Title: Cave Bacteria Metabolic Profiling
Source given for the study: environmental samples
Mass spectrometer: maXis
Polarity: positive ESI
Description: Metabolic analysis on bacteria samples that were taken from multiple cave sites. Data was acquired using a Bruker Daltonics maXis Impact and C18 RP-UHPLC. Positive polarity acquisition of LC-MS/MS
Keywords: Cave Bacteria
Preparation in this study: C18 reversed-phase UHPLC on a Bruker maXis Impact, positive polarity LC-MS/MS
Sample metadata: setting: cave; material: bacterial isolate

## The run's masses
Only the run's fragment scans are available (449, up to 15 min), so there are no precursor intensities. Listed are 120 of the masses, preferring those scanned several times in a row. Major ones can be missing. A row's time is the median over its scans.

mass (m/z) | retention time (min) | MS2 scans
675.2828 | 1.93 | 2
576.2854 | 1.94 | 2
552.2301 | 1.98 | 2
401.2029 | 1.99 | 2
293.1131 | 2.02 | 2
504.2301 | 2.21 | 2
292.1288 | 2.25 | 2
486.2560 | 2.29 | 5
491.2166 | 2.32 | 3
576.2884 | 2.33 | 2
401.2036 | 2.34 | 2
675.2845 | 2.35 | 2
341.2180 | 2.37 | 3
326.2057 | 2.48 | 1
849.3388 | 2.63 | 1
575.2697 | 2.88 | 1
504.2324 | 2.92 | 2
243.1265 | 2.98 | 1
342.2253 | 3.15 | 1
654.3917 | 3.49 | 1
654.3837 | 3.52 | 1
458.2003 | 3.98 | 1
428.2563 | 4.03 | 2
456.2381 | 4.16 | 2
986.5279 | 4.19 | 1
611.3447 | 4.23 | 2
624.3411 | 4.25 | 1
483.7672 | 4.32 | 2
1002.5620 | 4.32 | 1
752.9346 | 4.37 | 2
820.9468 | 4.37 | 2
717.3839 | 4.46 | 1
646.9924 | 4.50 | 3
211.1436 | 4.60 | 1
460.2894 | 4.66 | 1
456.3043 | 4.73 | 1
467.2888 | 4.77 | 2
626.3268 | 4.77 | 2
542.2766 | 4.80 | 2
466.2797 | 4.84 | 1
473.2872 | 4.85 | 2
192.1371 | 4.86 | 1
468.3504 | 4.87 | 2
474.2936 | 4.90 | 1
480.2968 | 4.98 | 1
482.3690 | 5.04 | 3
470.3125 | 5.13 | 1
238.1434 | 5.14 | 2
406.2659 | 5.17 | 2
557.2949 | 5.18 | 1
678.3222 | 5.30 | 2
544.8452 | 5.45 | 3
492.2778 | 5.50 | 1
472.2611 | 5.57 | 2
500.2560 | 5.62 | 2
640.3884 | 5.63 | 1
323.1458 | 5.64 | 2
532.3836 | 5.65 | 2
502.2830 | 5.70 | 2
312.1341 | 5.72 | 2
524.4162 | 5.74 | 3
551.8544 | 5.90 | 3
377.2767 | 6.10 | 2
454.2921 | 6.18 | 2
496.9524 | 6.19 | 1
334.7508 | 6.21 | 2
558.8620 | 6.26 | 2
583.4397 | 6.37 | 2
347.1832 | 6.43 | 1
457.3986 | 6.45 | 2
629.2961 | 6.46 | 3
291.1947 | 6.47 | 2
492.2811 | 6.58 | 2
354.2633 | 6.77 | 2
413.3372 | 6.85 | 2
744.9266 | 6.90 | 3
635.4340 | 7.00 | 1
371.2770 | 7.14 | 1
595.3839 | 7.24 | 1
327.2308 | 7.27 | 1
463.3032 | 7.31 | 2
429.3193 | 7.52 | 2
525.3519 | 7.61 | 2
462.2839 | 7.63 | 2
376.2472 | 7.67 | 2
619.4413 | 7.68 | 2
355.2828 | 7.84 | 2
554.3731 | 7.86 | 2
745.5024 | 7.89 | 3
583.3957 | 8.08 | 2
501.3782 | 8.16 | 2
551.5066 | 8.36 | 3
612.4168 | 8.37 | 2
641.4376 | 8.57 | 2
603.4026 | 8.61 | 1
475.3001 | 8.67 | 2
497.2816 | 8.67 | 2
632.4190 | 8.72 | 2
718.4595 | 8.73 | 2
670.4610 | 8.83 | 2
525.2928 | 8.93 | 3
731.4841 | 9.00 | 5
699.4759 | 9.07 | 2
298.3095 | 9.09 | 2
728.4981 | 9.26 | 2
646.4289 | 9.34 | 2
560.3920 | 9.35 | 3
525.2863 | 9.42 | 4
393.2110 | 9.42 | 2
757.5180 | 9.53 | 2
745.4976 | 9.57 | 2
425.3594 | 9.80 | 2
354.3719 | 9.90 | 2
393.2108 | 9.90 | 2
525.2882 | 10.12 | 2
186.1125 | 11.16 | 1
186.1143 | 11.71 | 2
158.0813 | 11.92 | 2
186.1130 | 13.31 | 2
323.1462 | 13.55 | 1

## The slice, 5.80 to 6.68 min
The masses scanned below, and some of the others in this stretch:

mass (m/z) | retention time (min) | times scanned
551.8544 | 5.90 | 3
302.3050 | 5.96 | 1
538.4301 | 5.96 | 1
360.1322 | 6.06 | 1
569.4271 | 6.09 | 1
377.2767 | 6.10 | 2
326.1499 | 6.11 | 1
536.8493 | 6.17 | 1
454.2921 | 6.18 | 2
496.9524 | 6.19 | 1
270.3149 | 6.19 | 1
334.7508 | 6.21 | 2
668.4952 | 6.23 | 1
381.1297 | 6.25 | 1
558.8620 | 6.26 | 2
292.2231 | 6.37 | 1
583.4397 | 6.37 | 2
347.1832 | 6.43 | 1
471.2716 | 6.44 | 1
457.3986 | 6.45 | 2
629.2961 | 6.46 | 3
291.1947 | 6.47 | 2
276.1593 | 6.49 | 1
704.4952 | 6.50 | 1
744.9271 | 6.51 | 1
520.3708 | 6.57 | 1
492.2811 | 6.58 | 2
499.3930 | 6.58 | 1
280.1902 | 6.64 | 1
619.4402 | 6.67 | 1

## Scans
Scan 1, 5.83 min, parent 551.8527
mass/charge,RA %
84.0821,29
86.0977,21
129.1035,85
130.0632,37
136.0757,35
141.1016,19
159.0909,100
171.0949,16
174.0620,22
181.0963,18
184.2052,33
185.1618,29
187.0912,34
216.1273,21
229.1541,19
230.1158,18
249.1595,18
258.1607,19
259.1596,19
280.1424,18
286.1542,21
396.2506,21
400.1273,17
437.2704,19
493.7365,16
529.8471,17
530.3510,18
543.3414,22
By mass alone: 86.0977 C5H12N+, 84.0821 C5H10N+.

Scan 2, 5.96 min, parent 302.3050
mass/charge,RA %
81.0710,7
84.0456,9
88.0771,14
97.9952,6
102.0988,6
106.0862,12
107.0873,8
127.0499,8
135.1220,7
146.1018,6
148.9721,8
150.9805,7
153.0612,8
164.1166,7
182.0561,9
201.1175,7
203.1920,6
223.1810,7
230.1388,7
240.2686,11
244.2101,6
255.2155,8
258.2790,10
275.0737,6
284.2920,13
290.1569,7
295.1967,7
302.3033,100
Tentative composition C18H40NO2+.

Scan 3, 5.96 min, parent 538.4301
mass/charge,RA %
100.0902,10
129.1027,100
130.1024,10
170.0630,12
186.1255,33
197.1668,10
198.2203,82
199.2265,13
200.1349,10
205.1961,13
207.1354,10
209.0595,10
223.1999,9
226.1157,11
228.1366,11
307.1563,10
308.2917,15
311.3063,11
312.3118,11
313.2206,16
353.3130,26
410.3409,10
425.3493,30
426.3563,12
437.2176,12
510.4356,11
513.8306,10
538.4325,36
Ion C29H56N5O4+, likely [M+H]+ of C29H55N5O4; structure open. Estimated probability 0.88. Likely class: Carboxylic acids and derivatives. A better scan would help confirm this.
Peak assignments:
m/z 129.1027 C6H13N2O+
m/z 197.1668 C11H21N2O+
m/z 198.2203 C13H28N+
m/z 205.1961 C15H25+
m/z 207.1354 C8H19N2O4+
m/z 209.0595 C14H9O2+
m/z 308.2917 C20H38NO+
m/z 311.3063 C19H39N2O+
m/z 312.3118 C17H38N5+
m/z 313.2206 C15H29N4O3+
m/z 353.3130 C21H41N2O2+
m/z 510.4356 C28H56N5O3+
m/z 538.4325 precursor

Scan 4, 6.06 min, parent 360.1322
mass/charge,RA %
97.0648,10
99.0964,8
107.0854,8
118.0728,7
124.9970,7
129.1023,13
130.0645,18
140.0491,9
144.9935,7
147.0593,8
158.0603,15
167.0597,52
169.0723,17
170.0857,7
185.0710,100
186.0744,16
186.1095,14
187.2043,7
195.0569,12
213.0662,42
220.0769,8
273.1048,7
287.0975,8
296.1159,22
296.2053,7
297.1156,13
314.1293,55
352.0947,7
Ion C21H18N3O3+, likely [M+H]+ of C21H17N3O3; structure open. A better scan would help confirm this. Estimated probability 0.73.
Possible structures for C21H17N3O3 [M+H]+ (probability):
O=C(NC(Cc1ccccc1)C(=O)O)c1nccc2c1[nH]c1ccccc12: 9%
O=C(NC(Cc1ccccc1)C(=O)O)c1cc2c(cn1)[nH]c1ccccc12: 8%
something else: 83%
Peak assignments:
m/z 97.0648 C6H9O+
m/z 107.0854 C8H11+
m/z 124.9970 C4HN2O3+
m/z 130.0645 C9H8N+
m/z 140.0491 C10H6N+
m/z 158.0603 C10H8NO+
m/z 167.0597 C11H7N2+
m/z 185.0710 C11H9N2O+
m/z 195.0569 C12H7N2O+
m/z 213.0662 C12H9N2O2+
m/z 220.0769 C15H10NO+
m/z 273.1048 C18H13N2O+
m/z 314.1293 C20H16N3O+

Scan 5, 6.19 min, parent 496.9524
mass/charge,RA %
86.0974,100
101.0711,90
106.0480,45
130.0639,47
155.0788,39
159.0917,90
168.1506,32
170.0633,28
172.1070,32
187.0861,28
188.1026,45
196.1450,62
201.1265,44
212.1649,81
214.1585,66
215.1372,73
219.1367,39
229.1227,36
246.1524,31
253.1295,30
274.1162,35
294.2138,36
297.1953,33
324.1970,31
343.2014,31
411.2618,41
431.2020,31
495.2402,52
By mass alone: 106.0480 C3H8NO3+, 101.0711 C4H9N2O+, 86.0974 C5H12N+.

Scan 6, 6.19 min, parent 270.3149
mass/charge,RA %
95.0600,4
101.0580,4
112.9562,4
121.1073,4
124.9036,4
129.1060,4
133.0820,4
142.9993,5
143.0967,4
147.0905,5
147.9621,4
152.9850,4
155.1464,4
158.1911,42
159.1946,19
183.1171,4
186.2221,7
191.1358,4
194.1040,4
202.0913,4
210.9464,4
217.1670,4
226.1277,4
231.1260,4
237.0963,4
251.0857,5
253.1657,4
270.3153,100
Tentative composition C18H40N+.

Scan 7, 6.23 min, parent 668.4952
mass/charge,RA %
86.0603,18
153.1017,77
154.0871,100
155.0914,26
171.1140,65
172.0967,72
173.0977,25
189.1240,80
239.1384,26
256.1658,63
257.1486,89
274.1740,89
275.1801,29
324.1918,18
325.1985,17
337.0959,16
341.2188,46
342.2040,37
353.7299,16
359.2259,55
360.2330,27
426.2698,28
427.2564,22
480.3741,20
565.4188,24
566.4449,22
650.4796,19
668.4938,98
Ion C35H66N5O7+, likely [M+H]+ of C35H65N5O7; structure open. Estimated probability 0.77.
Possible structures for C35H65N5O7 [M+H]+ (probability):
CCCCCCCCCCCCCCC(=O)NCCCC(=O)NCCCC(=O)NCCCC(=O)NCCCC(=O)NCCCC(=O)O (in silico): 13%
something else: 87%
Peak assignments:
m/z 86.0603 C4H8NO+
m/z 153.1017 C8H13N2O+
m/z 154.0871 C8H12NO2+
m/z 171.1140 C8H15N2O2+
m/z 172.0967 C8H14NO3+
m/z 189.1240 C8H17N2O3+
m/z 239.1384 C12H19N2O3+
m/z 256.1658 C12H22N3O3+
m/z 274.1740 C12H24N3O4+
m/z 360.2330 C25H30NO+
m/z 426.2698 C20H36N5O5+
m/z 427.2564 C20H35N4O6+
m/z 565.4188 C32H57N2O6+
m/z 650.4796 C35H64N5O6+
m/z 668.4938 precursor

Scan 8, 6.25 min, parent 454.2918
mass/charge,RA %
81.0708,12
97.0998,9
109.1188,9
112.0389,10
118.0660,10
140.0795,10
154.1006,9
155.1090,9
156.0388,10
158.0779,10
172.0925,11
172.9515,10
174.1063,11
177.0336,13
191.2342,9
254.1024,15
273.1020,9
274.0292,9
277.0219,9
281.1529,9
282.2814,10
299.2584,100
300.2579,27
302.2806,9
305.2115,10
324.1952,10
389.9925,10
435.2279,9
Ion C21H45NO7P+, likely [M+H]+ of C21H44NO7P; structure open. A better scan would help confirm this. Estimated probability 0.80.
Peak assignments:
m/z 81.0708 C6H9+
m/z 97.0998 C7H13+
m/z 112.0389 C5H6NO2+
m/z 118.0660 C8H8N+
m/z 281.1529 C12H26O5P+
m/z 282.2814 C18H36NO+
m/z 299.2584 C18H35O3+
m/z 305.2115 C19H29O3+
m/z 324.1952 C14H31NO5P+

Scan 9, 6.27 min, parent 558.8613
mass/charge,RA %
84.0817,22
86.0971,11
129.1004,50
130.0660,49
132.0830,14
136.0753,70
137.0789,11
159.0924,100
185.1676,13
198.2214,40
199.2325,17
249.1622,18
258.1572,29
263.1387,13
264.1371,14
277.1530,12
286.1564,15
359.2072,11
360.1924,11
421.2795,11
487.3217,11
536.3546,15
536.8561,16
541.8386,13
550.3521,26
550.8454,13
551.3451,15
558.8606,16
Losses from the precursor: NH3 to 541.8386. By mass alone: 86.0971 C5H12N+, 84.0817 C5H10N+.

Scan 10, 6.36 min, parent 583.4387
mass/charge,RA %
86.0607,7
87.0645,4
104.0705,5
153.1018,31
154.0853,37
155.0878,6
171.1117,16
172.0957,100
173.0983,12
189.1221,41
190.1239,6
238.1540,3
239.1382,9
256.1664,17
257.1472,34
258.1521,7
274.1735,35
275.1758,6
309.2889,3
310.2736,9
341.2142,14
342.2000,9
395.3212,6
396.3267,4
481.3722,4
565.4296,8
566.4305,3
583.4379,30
Ion C31H59N4O6+, likely [M+H]+ of C31H58N4O6; structure open. Estimated probability 0.78.
Possible structures for C31H58N4O6 [M+H]+ (probability):
CCCCCCCCCCCCCCC(=O)NCCCC(=O)NCCCC(=O)NCCCC(=O)NCCCC(=O)O (in silico): 12%
something else: 88%
Peak assignments:
m/z 86.0607 C4H8NO+
m/z 104.0705 C4H10NO2+
m/z 153.1018 C8H13N2O+
m/z 154.0853 C8H12NO2+
m/z 171.1117 C8H15N2O2+
m/z 189.1221 C8H17N2O3+
m/z 239.1382 C12H19N2O3+
m/z 256.1664 C12H22N3O3+
m/z 274.1735 C12H24N3O4+
m/z 310.2736 C19H36NO2+
m/z 342.2000 C16H28N3O5+
m/z 395.3212 C18H43N4O5+
m/z 565.4296 C31H57N4O5+
m/z 583.4379 precursor

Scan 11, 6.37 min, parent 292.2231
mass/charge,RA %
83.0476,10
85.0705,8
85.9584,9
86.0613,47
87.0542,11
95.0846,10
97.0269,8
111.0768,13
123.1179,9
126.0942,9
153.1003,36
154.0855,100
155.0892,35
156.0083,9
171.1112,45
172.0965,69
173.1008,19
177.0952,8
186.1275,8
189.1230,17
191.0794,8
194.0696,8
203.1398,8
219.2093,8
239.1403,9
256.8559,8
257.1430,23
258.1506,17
By mass alone: 123.1179 C9H15+, 87.0542 C3H7N2O+, 86.0613 C4H8NO+.

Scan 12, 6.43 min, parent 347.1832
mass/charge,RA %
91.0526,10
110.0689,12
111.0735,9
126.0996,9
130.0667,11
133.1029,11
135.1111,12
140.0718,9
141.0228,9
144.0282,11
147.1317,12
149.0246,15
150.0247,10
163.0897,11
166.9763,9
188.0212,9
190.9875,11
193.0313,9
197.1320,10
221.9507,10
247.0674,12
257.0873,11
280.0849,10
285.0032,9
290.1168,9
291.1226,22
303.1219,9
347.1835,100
Tentative composition C18H28NaO5+. Another ion of the same compound would help confirm this.

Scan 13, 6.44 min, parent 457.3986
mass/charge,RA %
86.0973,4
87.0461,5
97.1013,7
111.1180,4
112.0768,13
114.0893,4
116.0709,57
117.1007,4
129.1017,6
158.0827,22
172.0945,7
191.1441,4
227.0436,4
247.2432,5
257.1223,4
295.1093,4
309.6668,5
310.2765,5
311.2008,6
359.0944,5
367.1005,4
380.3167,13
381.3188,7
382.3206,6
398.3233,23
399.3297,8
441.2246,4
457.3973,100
Losses from the precursor: C3H9N to 398.3233. By mass alone: 117.1007 C5H13N2O+, 116.0709 C5H10NO2+, 111.1180 C8H15+, 97.1013 C7H13+, 86.0973 C5H12N+. Candidate ion formulas, none certain: C26H53N2O4+ 0.22.

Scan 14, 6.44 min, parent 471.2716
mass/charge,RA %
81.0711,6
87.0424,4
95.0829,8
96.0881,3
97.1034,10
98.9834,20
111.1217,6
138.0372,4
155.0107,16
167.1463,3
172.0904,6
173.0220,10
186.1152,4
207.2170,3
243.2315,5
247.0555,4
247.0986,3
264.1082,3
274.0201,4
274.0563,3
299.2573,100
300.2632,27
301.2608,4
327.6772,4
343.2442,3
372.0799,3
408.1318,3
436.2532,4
A weak lead: LPG 15:0, C21H43O9P, [M+H]+. Estimated probability 0.59.
Peak assignments:
m/z 81.0711 C6H9+
m/z 98.9834 H4O4P+
m/z 155.0107 C3H8O5P+
m/z 243.2315 C15H31O2+
m/z 299.2573 C18H35O3+

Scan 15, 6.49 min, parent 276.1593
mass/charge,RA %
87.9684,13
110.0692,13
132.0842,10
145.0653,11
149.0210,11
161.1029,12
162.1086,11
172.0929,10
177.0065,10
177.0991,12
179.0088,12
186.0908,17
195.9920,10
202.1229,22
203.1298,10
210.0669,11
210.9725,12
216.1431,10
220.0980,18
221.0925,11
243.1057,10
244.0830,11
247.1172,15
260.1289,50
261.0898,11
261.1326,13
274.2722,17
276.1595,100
Tentative composition C16H22NO3+.

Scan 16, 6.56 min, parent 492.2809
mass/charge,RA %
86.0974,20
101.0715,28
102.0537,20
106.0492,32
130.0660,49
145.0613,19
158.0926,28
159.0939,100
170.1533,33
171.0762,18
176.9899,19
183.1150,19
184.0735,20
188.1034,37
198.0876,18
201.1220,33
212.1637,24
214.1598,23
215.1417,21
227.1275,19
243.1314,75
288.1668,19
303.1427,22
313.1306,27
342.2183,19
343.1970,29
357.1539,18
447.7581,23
By mass alone: 106.0492 C3H8NO3+, 102.0537 C4H8NO2+, 101.0715 C4H9N2O+, 86.0974 C5H12N+.

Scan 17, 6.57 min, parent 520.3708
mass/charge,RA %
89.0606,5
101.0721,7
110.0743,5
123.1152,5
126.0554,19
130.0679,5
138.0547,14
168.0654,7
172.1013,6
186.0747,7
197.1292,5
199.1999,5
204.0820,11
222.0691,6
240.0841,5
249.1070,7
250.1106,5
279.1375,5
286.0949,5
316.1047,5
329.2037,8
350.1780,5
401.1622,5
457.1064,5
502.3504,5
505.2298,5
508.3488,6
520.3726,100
Tentative composition C27H51N3NaO5+. Another ion of the same compound would help confirm this. Estimated probability 0.57.
Peak assignments:
m/z 101.0721 C4H9N2O+
m/z 126.0554 C6H8NO2+
m/z 138.0547 C7H8NO2+
m/z 168.0654 C8H10NO3+
m/z 249.1070 C12H18NaO4+
m/z 520.3726 precursor

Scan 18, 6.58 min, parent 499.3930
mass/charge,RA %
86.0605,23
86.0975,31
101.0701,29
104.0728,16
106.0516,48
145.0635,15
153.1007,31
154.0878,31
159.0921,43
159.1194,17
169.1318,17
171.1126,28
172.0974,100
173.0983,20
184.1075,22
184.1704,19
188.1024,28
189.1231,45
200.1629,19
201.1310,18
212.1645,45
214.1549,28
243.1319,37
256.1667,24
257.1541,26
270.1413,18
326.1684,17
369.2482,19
By mass alone: 101.0701 C4H9N2O+, 86.0975 C5H12N+, 86.0605 C4H8NO+.

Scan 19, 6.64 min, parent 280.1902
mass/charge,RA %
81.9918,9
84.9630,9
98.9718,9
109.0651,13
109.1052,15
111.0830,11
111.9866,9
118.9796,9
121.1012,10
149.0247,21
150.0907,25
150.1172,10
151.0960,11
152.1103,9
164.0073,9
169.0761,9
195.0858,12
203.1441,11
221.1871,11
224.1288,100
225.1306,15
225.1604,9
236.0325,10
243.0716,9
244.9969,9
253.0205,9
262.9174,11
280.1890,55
Tentative composition C16H26NO3+. Estimated probability 0.90.
Peak assignments:
m/z 81.9918 C3NO2+
m/z 109.0651 C7H9O+
m/z 121.1012 C9H13+
m/z 149.0247 C8H5O3+
m/z 150.0907 C9H12NO+
m/z 203.1441 C14H19O+
m/z 224.1288 C12H18NO3+
m/z 280.1890 precursor

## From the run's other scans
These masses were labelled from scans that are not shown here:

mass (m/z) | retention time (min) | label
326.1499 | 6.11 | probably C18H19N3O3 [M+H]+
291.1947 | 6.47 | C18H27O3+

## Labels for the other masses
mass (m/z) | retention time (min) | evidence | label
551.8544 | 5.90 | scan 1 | unlabelled
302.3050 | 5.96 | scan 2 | tentatively C18H40NO2+
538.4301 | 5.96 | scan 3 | probably C29H55N5O4 [M+H]+
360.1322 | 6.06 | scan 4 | probably C21H17N3O3 [M+H]+
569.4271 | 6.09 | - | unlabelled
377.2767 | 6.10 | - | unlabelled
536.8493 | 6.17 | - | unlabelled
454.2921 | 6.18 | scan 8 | probably C21H44NO7P [M+H]+
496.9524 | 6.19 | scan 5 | unlabelled
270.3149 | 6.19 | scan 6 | tentatively C18H40N+
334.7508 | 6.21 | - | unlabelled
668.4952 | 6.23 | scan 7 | probably C35H65N5O7 [M+H]+
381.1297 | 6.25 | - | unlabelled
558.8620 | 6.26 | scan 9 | unlabelled
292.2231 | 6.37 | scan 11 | unlabelled
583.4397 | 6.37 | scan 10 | probably C31H58N4O6 [M+H]+
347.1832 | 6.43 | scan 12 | tentatively C18H28NaO5+
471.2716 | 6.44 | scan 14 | tentatively LPG 15:0, C21H43O9P [M+H]+
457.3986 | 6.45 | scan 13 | unlabelled
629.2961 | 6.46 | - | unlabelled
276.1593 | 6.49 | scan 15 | tentatively C16H22NO3+
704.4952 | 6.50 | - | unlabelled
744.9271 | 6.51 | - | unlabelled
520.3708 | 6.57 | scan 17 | tentatively C27H51N3NaO5+
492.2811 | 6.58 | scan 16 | unlabelled
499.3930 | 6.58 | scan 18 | unlabelled
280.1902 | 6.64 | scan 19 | tentatively C16H26NO3+
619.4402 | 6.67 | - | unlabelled